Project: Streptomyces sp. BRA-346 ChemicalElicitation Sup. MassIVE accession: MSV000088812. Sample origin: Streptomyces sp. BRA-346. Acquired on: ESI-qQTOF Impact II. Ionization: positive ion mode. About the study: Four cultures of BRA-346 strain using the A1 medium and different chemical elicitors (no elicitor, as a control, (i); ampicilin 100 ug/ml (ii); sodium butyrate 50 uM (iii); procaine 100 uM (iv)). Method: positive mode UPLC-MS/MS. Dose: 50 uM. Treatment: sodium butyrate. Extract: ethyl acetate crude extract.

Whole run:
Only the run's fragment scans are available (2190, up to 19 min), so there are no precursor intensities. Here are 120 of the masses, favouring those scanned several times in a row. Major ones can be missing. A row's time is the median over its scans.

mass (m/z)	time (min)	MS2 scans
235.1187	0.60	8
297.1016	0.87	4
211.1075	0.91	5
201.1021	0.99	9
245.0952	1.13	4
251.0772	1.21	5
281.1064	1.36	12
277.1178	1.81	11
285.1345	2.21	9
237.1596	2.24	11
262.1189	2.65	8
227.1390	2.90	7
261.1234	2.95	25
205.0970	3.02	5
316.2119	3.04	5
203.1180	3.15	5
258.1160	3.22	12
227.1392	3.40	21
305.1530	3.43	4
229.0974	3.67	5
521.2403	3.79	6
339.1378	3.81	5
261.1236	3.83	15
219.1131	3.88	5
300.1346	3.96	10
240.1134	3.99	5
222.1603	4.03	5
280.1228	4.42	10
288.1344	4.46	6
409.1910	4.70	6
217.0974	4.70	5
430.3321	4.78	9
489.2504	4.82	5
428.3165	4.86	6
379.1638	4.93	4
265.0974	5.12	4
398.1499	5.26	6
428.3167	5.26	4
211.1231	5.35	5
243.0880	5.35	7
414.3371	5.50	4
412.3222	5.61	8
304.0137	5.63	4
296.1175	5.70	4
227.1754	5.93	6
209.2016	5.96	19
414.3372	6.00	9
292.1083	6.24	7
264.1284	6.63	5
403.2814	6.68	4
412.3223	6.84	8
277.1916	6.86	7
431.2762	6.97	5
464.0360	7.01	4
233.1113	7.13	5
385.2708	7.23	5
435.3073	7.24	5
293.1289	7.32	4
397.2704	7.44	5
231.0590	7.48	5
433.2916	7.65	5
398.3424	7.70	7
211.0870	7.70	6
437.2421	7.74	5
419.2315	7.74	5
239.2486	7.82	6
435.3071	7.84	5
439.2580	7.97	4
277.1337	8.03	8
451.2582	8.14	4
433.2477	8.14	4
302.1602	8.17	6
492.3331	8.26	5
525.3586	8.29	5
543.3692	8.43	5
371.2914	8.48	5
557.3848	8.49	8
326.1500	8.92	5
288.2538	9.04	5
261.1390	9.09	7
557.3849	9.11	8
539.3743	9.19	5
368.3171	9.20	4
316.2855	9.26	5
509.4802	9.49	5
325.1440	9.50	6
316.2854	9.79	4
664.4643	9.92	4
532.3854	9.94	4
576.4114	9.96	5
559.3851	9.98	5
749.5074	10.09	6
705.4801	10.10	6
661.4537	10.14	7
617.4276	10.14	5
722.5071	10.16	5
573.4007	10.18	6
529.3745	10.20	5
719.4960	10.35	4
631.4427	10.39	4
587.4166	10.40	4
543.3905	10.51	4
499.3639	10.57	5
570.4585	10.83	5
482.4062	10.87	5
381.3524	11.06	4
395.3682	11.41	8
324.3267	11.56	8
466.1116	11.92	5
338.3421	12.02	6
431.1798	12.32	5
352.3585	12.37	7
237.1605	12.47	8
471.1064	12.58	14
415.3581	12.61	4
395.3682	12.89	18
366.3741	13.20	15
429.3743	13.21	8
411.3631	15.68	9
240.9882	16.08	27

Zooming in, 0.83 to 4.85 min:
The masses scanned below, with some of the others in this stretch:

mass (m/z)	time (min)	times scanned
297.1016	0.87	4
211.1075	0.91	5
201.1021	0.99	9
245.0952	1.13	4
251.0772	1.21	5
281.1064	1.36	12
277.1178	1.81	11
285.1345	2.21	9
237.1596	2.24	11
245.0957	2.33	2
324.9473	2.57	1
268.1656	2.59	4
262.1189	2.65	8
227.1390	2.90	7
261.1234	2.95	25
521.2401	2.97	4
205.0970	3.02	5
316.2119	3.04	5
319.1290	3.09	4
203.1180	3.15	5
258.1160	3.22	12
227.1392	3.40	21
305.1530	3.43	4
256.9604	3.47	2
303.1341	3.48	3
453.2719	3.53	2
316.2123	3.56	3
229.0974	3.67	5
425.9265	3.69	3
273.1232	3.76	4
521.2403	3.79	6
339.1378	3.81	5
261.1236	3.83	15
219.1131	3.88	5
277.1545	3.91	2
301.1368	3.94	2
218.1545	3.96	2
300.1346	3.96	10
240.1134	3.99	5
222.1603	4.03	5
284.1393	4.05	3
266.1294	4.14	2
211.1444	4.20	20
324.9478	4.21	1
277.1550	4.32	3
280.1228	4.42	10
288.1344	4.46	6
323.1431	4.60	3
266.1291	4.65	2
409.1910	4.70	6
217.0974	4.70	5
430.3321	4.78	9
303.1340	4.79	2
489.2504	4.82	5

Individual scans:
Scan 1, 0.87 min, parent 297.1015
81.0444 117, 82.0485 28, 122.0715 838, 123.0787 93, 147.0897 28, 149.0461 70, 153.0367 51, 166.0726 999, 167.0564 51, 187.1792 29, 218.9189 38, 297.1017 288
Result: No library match. Formula: undetermined. Low-mass fragments fit 122.0715 C6H8N3+, 81.0444 C4H5N2+.

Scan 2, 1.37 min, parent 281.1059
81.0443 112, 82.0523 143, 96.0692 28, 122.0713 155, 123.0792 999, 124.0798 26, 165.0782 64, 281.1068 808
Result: [M+H]+ of C12H16N4O2S; best candidate, uncertain: Cc1ncc(Cn2c(C)c(CCO)sc2=O)c(N)n1. Estimated probability 0.66.
Chance of each structure for C12H16N4O2S [M+H]+: 0.66 Cc1ncc(Cn2c(C)c(CCO)sc2=O)c(N)n1; 0.34 other
Assigned peaks: 281.1068: C12H17N4O2S+ (precursor); 165.0782: C7H9N4O+ (loss of C5H8OS); 123.0792: C6H9N3+•; 122.0713: C6H8N3+ (loss of C6H9NO2S); 81.0443: C4H5N2+

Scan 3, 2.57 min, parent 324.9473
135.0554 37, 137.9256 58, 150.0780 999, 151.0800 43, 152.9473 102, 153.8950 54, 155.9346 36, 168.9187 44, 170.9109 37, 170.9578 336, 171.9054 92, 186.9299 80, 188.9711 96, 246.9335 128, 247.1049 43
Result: Likely inorganic or metal-containing ion. Estimated probability 0.80.

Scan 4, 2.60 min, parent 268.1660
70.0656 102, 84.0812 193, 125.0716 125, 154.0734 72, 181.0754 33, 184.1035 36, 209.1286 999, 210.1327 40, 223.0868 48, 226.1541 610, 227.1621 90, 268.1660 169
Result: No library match. Formula: undetermined. Low-mass fragments fit 125.0716 C6H9N2O+, 84.0812 C5H10N+, 70.0656 C4H8N+. Often a marker: 84.0812 (lysine or pipecolate immonium); isomers are possible.

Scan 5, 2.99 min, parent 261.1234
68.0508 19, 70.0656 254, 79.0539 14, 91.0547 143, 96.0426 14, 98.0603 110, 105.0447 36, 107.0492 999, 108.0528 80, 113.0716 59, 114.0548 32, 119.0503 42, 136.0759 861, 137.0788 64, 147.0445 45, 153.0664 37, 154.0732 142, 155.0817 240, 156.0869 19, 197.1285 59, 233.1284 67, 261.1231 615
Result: Neutral formula C14H16N2O3 ([M+H]+); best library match cyclo(tyrosyl-prolyl), SMILES O=C1C(Cc2ccc(O)cc2)N=C(O)C2CCCN12. Stereochemistry is not determined. Compound class: Organic acids and derivatives > Carboxylic acids and derivatives.
Assigned peaks: 261.1231: C14H17N2O3+ (precursor); 233.1284: C13H17N2O2+ (loss of CO); 155.0817: C7H11N2O2+ (*C1N=C(O)C2CCCN2C1=O); 153.0664: C7H9N2O2+ (*C1N=C(O)C2CCCN2C1=O); 147.0445: C9H7O2+ (loss of C5H10N2O); 136.0759: C8H10NO+ tyrosine immonium; 119.0503: C8H7O+ (loss of C6H10N2O2); 114.0548: C5H8NO2+ (loss of C9H9NO); 113.0716: C5H9N2O+ (loss of C9H8O2); 107.0492: C7H7O+ hydroxybenzyl; 105.0447: C6H5N2+ (loss of C8H12O3); 98.0603: C5H8NO+ (loss of C9H9NO2); 91.0547: C7H7+ benzyl/tropylium; 79.0539: C6H7+ (loss of C8H10N2O3); 70.0656: C4H8N+ pyrrolinium (proline/pyrrolidine immonium)

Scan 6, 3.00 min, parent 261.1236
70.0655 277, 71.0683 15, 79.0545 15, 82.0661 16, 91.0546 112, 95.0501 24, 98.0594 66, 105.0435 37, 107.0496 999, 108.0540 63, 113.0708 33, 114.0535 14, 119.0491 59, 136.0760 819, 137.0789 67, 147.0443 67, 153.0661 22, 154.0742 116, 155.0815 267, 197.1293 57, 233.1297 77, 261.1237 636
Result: [M+H]+ of cyclo(tyrosyl-prolyl) (C14H16N2O3); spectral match. O=C1C(Cc2ccc(O)cc2)N=C(O)C2CCCN12. Class: Carboxylic acids and derivatives.
Assigned peaks: 261.1237: C14H17N2O3+ (precursor); 233.1297: C13H17N2O2+ (loss of CO); 155.0815: C7H11N2O2+ (*C1N=C(O)C2CCCN2C1=O); 154.0742: C7H10N2O2+•; 153.0661: C7H9N2O2+ (*C1N=C(O)C2CCCN2C1=O); 147.0443: C9H7O2+ (loss of C5H10N2O); 136.0760: C8H10NO+ tyrosine immonium; 119.0491: C8H7O+ (loss of C6H10N2O2); 113.0708: C5H9N2O+ (loss of C9H8O2); 107.0496: C7H7O+ hydroxybenzyl; 95.0501: C6H7O+ (*c1ccc(O)cc1); 91.0546: C7H7+ benzyl/tropylium; 79.0545: C6H7+ (loss of C8H10N2O3); 70.0655: C4H8N+ pyrrolinium (proline/pyrrolidine immonium)

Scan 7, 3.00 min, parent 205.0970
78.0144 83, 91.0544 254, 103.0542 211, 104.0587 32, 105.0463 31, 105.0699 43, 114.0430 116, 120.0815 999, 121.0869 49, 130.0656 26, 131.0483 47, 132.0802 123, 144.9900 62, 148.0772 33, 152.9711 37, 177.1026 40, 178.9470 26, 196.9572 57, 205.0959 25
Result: C11H13N2O2+; most likely C11H12N2O2 as [M+H]+. No structure assigned. Estimated probability 0.98. Class: Carboxylic acids and derivatives.
Assigned peaks: 205.0959: C11H13N2O2+ (precursor); 120.0815: C8H10N+ (loss of C3H3NO2); 105.0699: C8H9+ (loss of C3H4N2O2); 103.0542: C8H7+ (loss of C3H6N2O2); 91.0544: C7H7+ (loss of C4H6N2O2)

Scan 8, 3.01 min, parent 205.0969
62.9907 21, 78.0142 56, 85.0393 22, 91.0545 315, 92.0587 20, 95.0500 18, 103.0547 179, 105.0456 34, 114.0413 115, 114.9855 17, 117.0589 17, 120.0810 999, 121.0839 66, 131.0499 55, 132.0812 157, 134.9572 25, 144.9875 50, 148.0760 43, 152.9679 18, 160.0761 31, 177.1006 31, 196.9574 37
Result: C11H13N2O2+; most likely C11H12N2O2 as [M+H]+. No structure assigned. Estimated probability 0.98. Class: Carboxylic acids and derivatives.
Assigned peaks: 148.0760: C9H10NO+ (loss of C2H3NO); 132.0812: C9H10N+ (loss of C2H3NO2); 131.0499: C9H7O+ (loss of C2H6N2O); 120.0810: C8H10N+ (loss of C3H3NO2); 103.0547: C8H7+ (loss of C3H6N2O2); 91.0545: C7H7+ (loss of C4H6N2O2)

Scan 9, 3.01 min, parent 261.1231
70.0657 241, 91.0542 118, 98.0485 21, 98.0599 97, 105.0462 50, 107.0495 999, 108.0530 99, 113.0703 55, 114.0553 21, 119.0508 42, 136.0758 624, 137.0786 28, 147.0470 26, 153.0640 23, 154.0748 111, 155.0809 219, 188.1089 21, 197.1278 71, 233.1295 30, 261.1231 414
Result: Neutral formula C14H16N2O3 ([M+H]+); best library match cyclo(tyrosyl-prolyl), SMILES O=C1C(Cc2ccc(O)cc2)N=C(O)C2CCCN12. Regioisomers cannot be ruled out by MS2. (Organic acids and derivatives / Carboxylic acids and derivatives).
Assigned peaks: 261.1231: C14H17N2O3+ (precursor); 233.1295: C13H17N2O2+ (loss of CO); 188.1089: C12H14NO+ (loss of C2H3NO2); 154.0748: C7H10N2O2+•; 136.0758: C8H10NO+ tyrosine immonium; 114.0553: C5H8NO2+ (loss of C9H9NO); 107.0495: C7H7O+ hydroxybenzyl; 105.0462: C6H5N2+ (loss of C8H12O3); 98.0599: C5H8NO+ (loss of C9H9NO2); 91.0542: C7H7+ benzyl/tropylium; 70.0657: C4H8N+ pyrrolinium (proline/pyrrolidine immonium)

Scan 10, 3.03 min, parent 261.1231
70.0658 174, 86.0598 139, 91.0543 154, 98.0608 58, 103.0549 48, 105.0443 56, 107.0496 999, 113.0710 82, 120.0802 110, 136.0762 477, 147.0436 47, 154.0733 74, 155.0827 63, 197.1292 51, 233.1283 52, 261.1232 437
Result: Tentative: cyclo(tyrosyl-prolyl) (C14H16N2O3, [M+H]+), O=C1C(Cc2ccc(O)cc2)N=C(O)C2CCCN12, or a close isomer. Belongs to Carboxylic acids and derivatives.
Assigned peaks: 261.1232: C14H17N2O3+ (precursor); 155.0827: C7H11N2O2+ (loss of C7H6O); 136.0762: C8H10NO+ (loss of C6H7NO2); 113.0710: C5H9N2O+ (loss of C9H8O2); 107.0496: C7H7O+ (loss of C7H10N2O2); 105.0443: C6H5N2+ (loss of C8H12O3); 98.0608: C5H8NO+ (loss of C9H9NO2); 91.0543: C7H7+ (loss of C7H10N2O3); 70.0658: C4H8N+ (loss of C10H9NO3)

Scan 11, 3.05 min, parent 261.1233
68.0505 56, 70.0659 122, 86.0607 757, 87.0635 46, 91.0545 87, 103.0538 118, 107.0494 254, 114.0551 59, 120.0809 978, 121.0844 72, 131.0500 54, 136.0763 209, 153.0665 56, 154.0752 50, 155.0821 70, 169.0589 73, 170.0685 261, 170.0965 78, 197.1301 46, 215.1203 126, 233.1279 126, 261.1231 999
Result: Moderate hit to cyclo(-L-Phe-D-6-Hyp), C12(O)CCCN1C(=O)C(Cc1ccccc1)NC2=O; C14H16N2O3 as [M+H]+. The formula is firmer than the structure. Class: Organic acids and derivatives / Carboxylic acids and derivatives.
Assigned peaks: 261.1231: C14H17N2O3+ (precursor); 170.0965: C12H12N+ (loss of C2H5NO3); 153.0665: C7H9N2O2+ (loss of C7H8O); 131.0500: C9H7O+ (loss of C5H10N2O2); 120.0809: C8H10N+ (loss of C6H7NO3); 114.0551: C5H8NO2+ (loss of C9H9NO); 103.0538: C8H7+ (loss of C6H10N2O3); 91.0545: C7H7+ (loss of C7H10N2O3); 86.0607: C4H8NO+ (loss of C10H9NO2); 70.0659: C4H8N+ (loss of C10H9NO3); 68.0505: C4H6N+ (loss of C10H11NO3)

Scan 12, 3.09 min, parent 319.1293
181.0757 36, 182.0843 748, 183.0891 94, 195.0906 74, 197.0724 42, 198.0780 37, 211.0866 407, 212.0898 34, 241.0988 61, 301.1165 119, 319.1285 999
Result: C16H19N2O5+; most likely C16H18N2O5 as [M+H]+. No structure assigned. Estimated probability 0.97.
Chance of each structure for C16H18N2O5 [M+H]+: 0.15 1-(1H-benzo[f]benzimidazol-2-yl)pentane-1,2,3,4,5-pentol, OCC(O)C(O)C(O)C(O)c1nc2cc3ccccc3cc2[nH]1; 0.13 1-(1H-perimidin-2-yl)pentane-1,2,3,4,5-pentol, OCC(O)C(O)C(O)C(O)C1=Nc2cccc3cccc(c23)N1; 0.12 1-(9H-pyrido[3,4-b]indol-1-yl)pentane-1,2,3,4,5-pentol, OCC(O)C(O)C(O)C(O)c1nccc2c1[nH]c1ccccc12 (in silico); 0.05 OCc1cc2c([nH]c3ccccc32)c(C(O)C(O)C(O)CO)n1; 0.55 other
Assigned peaks: 319.1285: C16H19N2O5+ (precursor); 241.0988: C14H13N2O2+ (loss of C2H6O3); 198.0780: C9H12NO4+ (loss of C7H7NO); 197.0724: C12H9N2O+ (loss of C4H10O4); 182.0843: C12H10N2+•

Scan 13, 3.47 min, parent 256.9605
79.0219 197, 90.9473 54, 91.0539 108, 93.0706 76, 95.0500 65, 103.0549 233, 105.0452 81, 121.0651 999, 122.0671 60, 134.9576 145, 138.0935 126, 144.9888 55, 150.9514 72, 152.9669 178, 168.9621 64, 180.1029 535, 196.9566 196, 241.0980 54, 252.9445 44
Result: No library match. Formula: undetermined.

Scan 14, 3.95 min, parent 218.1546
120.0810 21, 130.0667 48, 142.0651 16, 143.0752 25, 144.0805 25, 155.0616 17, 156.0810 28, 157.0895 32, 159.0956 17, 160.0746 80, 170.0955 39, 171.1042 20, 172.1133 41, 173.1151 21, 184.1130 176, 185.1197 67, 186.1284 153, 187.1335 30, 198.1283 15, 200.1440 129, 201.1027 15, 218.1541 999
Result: Best ion formula, uncertain: C14H20NO+. This spectrum alone may not be enough to confirm it. Estimated probability 0.73.
Assigned peaks: 218.1541: C14H20NO+ (precursor); 200.1440: C14H18N+ (loss of H2O); 186.1284: C13H16N+ (loss of CH4O); 184.1130: C13H14N+; 172.1133: C12H14N+ (loss of C2H6O); 171.1042: C12H13N+•; 157.0895: C11H11N+•; 156.0810: C11H10N+; 130.0667: C9H8N+ (loss of C5H12O); 120.0810: C8H10N+ (loss of C6H10O)

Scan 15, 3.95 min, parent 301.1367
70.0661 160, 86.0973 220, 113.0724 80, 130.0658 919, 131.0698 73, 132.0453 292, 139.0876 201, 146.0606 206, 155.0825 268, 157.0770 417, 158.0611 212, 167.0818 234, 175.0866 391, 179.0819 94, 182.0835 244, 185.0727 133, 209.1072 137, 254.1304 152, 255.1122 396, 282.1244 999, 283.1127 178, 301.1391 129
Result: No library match. Formula: undetermined. Low-mass fragments fit 157.0770 C10H9N2+, 139.0876 C7H11N2O+, 130.0658 C9H8N+, 86.0973 C5H12N+, 70.0661 C4H8N+. Often a marker: 130.0658 (indole methylene), 86.0973 (leucine or isoleucine immonium), 70.0661 (proline immonium); isomers are possible.

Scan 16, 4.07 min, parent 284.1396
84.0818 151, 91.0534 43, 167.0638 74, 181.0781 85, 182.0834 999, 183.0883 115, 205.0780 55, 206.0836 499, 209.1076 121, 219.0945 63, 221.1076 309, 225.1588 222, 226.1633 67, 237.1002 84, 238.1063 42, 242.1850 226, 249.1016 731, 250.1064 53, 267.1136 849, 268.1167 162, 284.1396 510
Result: Best ion formula, uncertain: C16H18N3O2+. Another ion of the same compound would help confirm this.

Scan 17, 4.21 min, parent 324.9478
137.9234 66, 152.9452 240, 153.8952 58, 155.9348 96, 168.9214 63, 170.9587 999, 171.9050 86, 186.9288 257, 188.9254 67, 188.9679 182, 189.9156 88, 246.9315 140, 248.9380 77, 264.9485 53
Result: Likely inorganic or metal-containing ion. Estimated probability 0.80.

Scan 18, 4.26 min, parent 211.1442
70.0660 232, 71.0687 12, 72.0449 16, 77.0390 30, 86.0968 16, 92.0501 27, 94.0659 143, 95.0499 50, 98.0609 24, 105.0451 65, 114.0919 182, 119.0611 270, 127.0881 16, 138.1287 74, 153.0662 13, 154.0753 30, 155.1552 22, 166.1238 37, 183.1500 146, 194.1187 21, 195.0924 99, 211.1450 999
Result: Ion formula C11H19N2O2+; adduct and structure open. Estimated probability 1.00. Class: Carboxylic acids and derivatives.
Assigned peaks: 211.1450: C11H19N2O2+ (precursor); 194.1187: C11H16NO2+ (loss of NH3); 183.1500: C10H19N2O+ (loss of CO); 166.1238: C10H16NO+ (loss of CH3NO); 155.1552: C9H19N2+ (loss of C2O2); 154.0753: C7H10N2O2+•; 153.0662: C7H9N2O2+ (loss of C4H10); 138.1287: C9H16N+ (loss of C2H3NO2); 127.0881: C6H11N2O+ (loss of C5H8O); 114.0919: C6H12NO+ (loss of C5H7NO); 105.0451: C6H5N2+; 98.0609: C5H8NO+ (loss of C6H11NO); 95.0499: C6H7O+ (loss of C5H12N2O); 94.0659: C6H8N+ (loss of C5H11NO2); 92.0501: C6H6N+ (loss of C5H13NO2); 86.0968: C5H12N+ (loss of C6H7NO2); 77.0390: C6H5+ (loss of C5H14N2O2); 72.0449: C3H6NO+ (loss of C8H13NO); 70.0660: C4H8N+ (loss of C7H11NO2)

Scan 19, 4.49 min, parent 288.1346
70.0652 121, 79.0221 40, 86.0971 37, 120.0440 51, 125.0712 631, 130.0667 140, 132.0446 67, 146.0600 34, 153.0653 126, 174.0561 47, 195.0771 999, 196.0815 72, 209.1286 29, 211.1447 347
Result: Ion formula C15H18N3O3+; adduct and structure open. Estimated probability 1.00.
Assigned peaks: 195.0771: C9H11N2O3+ (loss of C6H7N); 174.0561: C10H8NO2+ (loss of C5H10N2O); 132.0446: C8H6NO+ (loss of C7H12N2O2); 130.0667: C9H8N+ (loss of C6H10N2O3); 125.0712: C6H9N2O+ (loss of C9H9NO2); 120.0440: C7H6NO+ (loss of C8H12N2O2); 70.0652: C4H8N+

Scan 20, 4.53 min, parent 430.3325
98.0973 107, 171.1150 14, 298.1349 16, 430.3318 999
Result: Ion formula C27H44NO3+; adduct and structure open. Estimated probability 0.98.
Assigned peaks: 430.3318: C27H44NO3+ (precursor); 98.0973: C6H12N+

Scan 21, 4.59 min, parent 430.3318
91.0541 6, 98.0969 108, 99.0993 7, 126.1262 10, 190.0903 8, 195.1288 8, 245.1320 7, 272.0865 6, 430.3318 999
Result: Ion formula C27H44NO3+; adduct and structure open. Estimated probability 0.98. Class: Steroids and steroid derivatives.
Assigned peaks: 430.3318: C27H44NO3+ (precursor); 98.0969: C6H12N+; 91.0541: C7H7+

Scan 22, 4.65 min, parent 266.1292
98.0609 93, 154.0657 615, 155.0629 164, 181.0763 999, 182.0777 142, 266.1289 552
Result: C16H16N3O+; most likely C16H15N3O as [M+H]+. No structure assigned. Estimated probability 0.97.
Assigned peaks: 266.1289: C16H16N3O+ (precursor); 181.0763: C12H9N2+ (loss of C4H7NO); 154.0657: C11H8N+ (loss of C5H8N2O); 98.0609: C5H8NO+ (loss of C11H8N2)

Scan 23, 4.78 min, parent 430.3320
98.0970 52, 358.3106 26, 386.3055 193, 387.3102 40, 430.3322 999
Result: Ion formula C27H44NO3+; adduct and structure open. Estimated probability 0.98.
Assigned peaks: 430.3322: C27H44NO3+ (precursor); 386.3055: C25H40NO2+ (loss of C2H4O); 358.3106: C24H40NO+ (loss of C3H4O2); 98.0970: C6H12N+

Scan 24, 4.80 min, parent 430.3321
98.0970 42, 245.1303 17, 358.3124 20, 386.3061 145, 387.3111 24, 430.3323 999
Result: Ion formula C27H44NO3+; adduct and structure open. Estimated probability 0.98.
Assigned peaks: 430.3323: C27H44NO3+ (precursor); 386.3061: C25H40NO2+ (loss of C2H4O); 358.3124: C24H40NO+ (loss of C3H4O2); 98.0970: C6H12N+

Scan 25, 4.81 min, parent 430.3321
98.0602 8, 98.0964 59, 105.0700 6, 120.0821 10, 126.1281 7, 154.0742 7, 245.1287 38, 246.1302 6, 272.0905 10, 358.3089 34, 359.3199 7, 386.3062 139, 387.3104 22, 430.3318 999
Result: Ion formula C27H44NO3+; adduct and structure open. Estimated probability 0.98.
Assigned peaks: 430.3318: C27H44NO3+ (precursor); 386.3062: C25H40NO2+ (loss of C2H4O); 126.1281: C8H16N+; 120.0821: C8H10N+; 105.0700: C8H9+; 98.0964: C6H12N+; 98.0602: C5H8NO+

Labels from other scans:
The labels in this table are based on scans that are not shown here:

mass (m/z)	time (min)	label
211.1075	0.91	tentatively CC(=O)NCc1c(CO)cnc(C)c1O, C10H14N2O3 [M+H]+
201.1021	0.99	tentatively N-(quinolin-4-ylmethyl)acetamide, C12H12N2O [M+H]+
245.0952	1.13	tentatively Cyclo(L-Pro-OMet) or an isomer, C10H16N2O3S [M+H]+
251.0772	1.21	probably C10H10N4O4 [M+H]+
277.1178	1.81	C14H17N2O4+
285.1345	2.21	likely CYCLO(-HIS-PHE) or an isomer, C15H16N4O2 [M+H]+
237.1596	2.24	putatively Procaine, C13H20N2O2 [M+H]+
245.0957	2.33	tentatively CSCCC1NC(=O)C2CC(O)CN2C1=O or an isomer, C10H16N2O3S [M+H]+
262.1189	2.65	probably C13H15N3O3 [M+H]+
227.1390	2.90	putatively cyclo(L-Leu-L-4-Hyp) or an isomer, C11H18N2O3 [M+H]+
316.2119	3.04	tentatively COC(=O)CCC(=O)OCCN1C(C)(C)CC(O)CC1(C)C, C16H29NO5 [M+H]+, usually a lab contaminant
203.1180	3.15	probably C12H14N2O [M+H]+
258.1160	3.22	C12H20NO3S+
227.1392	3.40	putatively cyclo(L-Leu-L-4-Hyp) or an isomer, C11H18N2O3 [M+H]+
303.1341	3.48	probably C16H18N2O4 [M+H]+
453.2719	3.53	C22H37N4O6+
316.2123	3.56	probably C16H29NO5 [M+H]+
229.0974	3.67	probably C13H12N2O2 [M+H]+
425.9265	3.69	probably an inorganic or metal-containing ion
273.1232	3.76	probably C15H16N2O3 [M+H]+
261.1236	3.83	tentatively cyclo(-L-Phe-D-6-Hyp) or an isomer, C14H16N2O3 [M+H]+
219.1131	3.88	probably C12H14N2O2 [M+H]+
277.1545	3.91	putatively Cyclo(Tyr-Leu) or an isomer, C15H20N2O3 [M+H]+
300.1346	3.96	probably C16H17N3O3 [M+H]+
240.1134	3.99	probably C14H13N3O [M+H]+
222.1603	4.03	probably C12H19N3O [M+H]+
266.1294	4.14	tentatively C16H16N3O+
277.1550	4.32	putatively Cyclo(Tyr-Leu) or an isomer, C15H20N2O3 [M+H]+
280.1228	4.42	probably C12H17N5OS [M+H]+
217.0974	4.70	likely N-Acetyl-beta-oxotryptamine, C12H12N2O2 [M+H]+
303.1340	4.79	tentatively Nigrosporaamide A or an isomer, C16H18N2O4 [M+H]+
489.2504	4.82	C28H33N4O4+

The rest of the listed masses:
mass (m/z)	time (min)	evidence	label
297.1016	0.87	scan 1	unknown
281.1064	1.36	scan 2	tentatively Cc1ncc(Cn2c(C)c(CCO)sc2=O)c(N)n1, C12H16N4O2S [M+H]+
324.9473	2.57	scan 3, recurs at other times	probably an inorganic or metal-containing ion (perhaps background, or a peak's tail)
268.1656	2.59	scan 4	unknown
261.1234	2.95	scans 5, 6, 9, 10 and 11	putatively cyclo(tyrosyl-prolyl), C14H16N2O3 [M+H]+
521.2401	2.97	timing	probably [2M+H]+ of the molecule that gives 261.1234 (putatively cyclo(tyrosyl-prolyl))
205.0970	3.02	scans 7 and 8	probably C11H12N2O2 [M+H]+
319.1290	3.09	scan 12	probably C16H18N2O5 [M+H]+
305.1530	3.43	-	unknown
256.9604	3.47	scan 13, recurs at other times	unknown (perhaps background, or a peak's tail)
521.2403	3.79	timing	probably [2M+H]+ of the molecule that gives 261.1236 (tentatively cyclo(-L-Phe-D-6-Hyp) or an isomer)
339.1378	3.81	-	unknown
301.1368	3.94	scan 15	unknown
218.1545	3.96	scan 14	tentatively C14H20NO+
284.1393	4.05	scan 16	tentatively C16H18N3O2+
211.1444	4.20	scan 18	C11H19N2O2+
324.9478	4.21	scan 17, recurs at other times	probably an inorganic or metal-containing ion (perhaps background, or a peak's tail)
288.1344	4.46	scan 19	C15H18N3O3+
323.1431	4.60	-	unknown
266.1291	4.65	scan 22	probably C16H15N3O [M+H]+
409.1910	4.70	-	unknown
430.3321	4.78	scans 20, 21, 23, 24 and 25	C27H44NO3+

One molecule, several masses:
- At 2.95 min, 2 masses probably come from one molecule, putatively cyclo(tyrosyl-prolyl) (C14H16N2O3): 261.1234 [M+H]+ and 521.2401 [2M+H]+.
- At 3.83 min, 2 masses probably come from one molecule, tentatively cyclo(-L-Phe-D-6-Hyp) or an isomer (C14H16N2O3): 261.1236 [M+H]+ and 521.2403 [2M+H]+.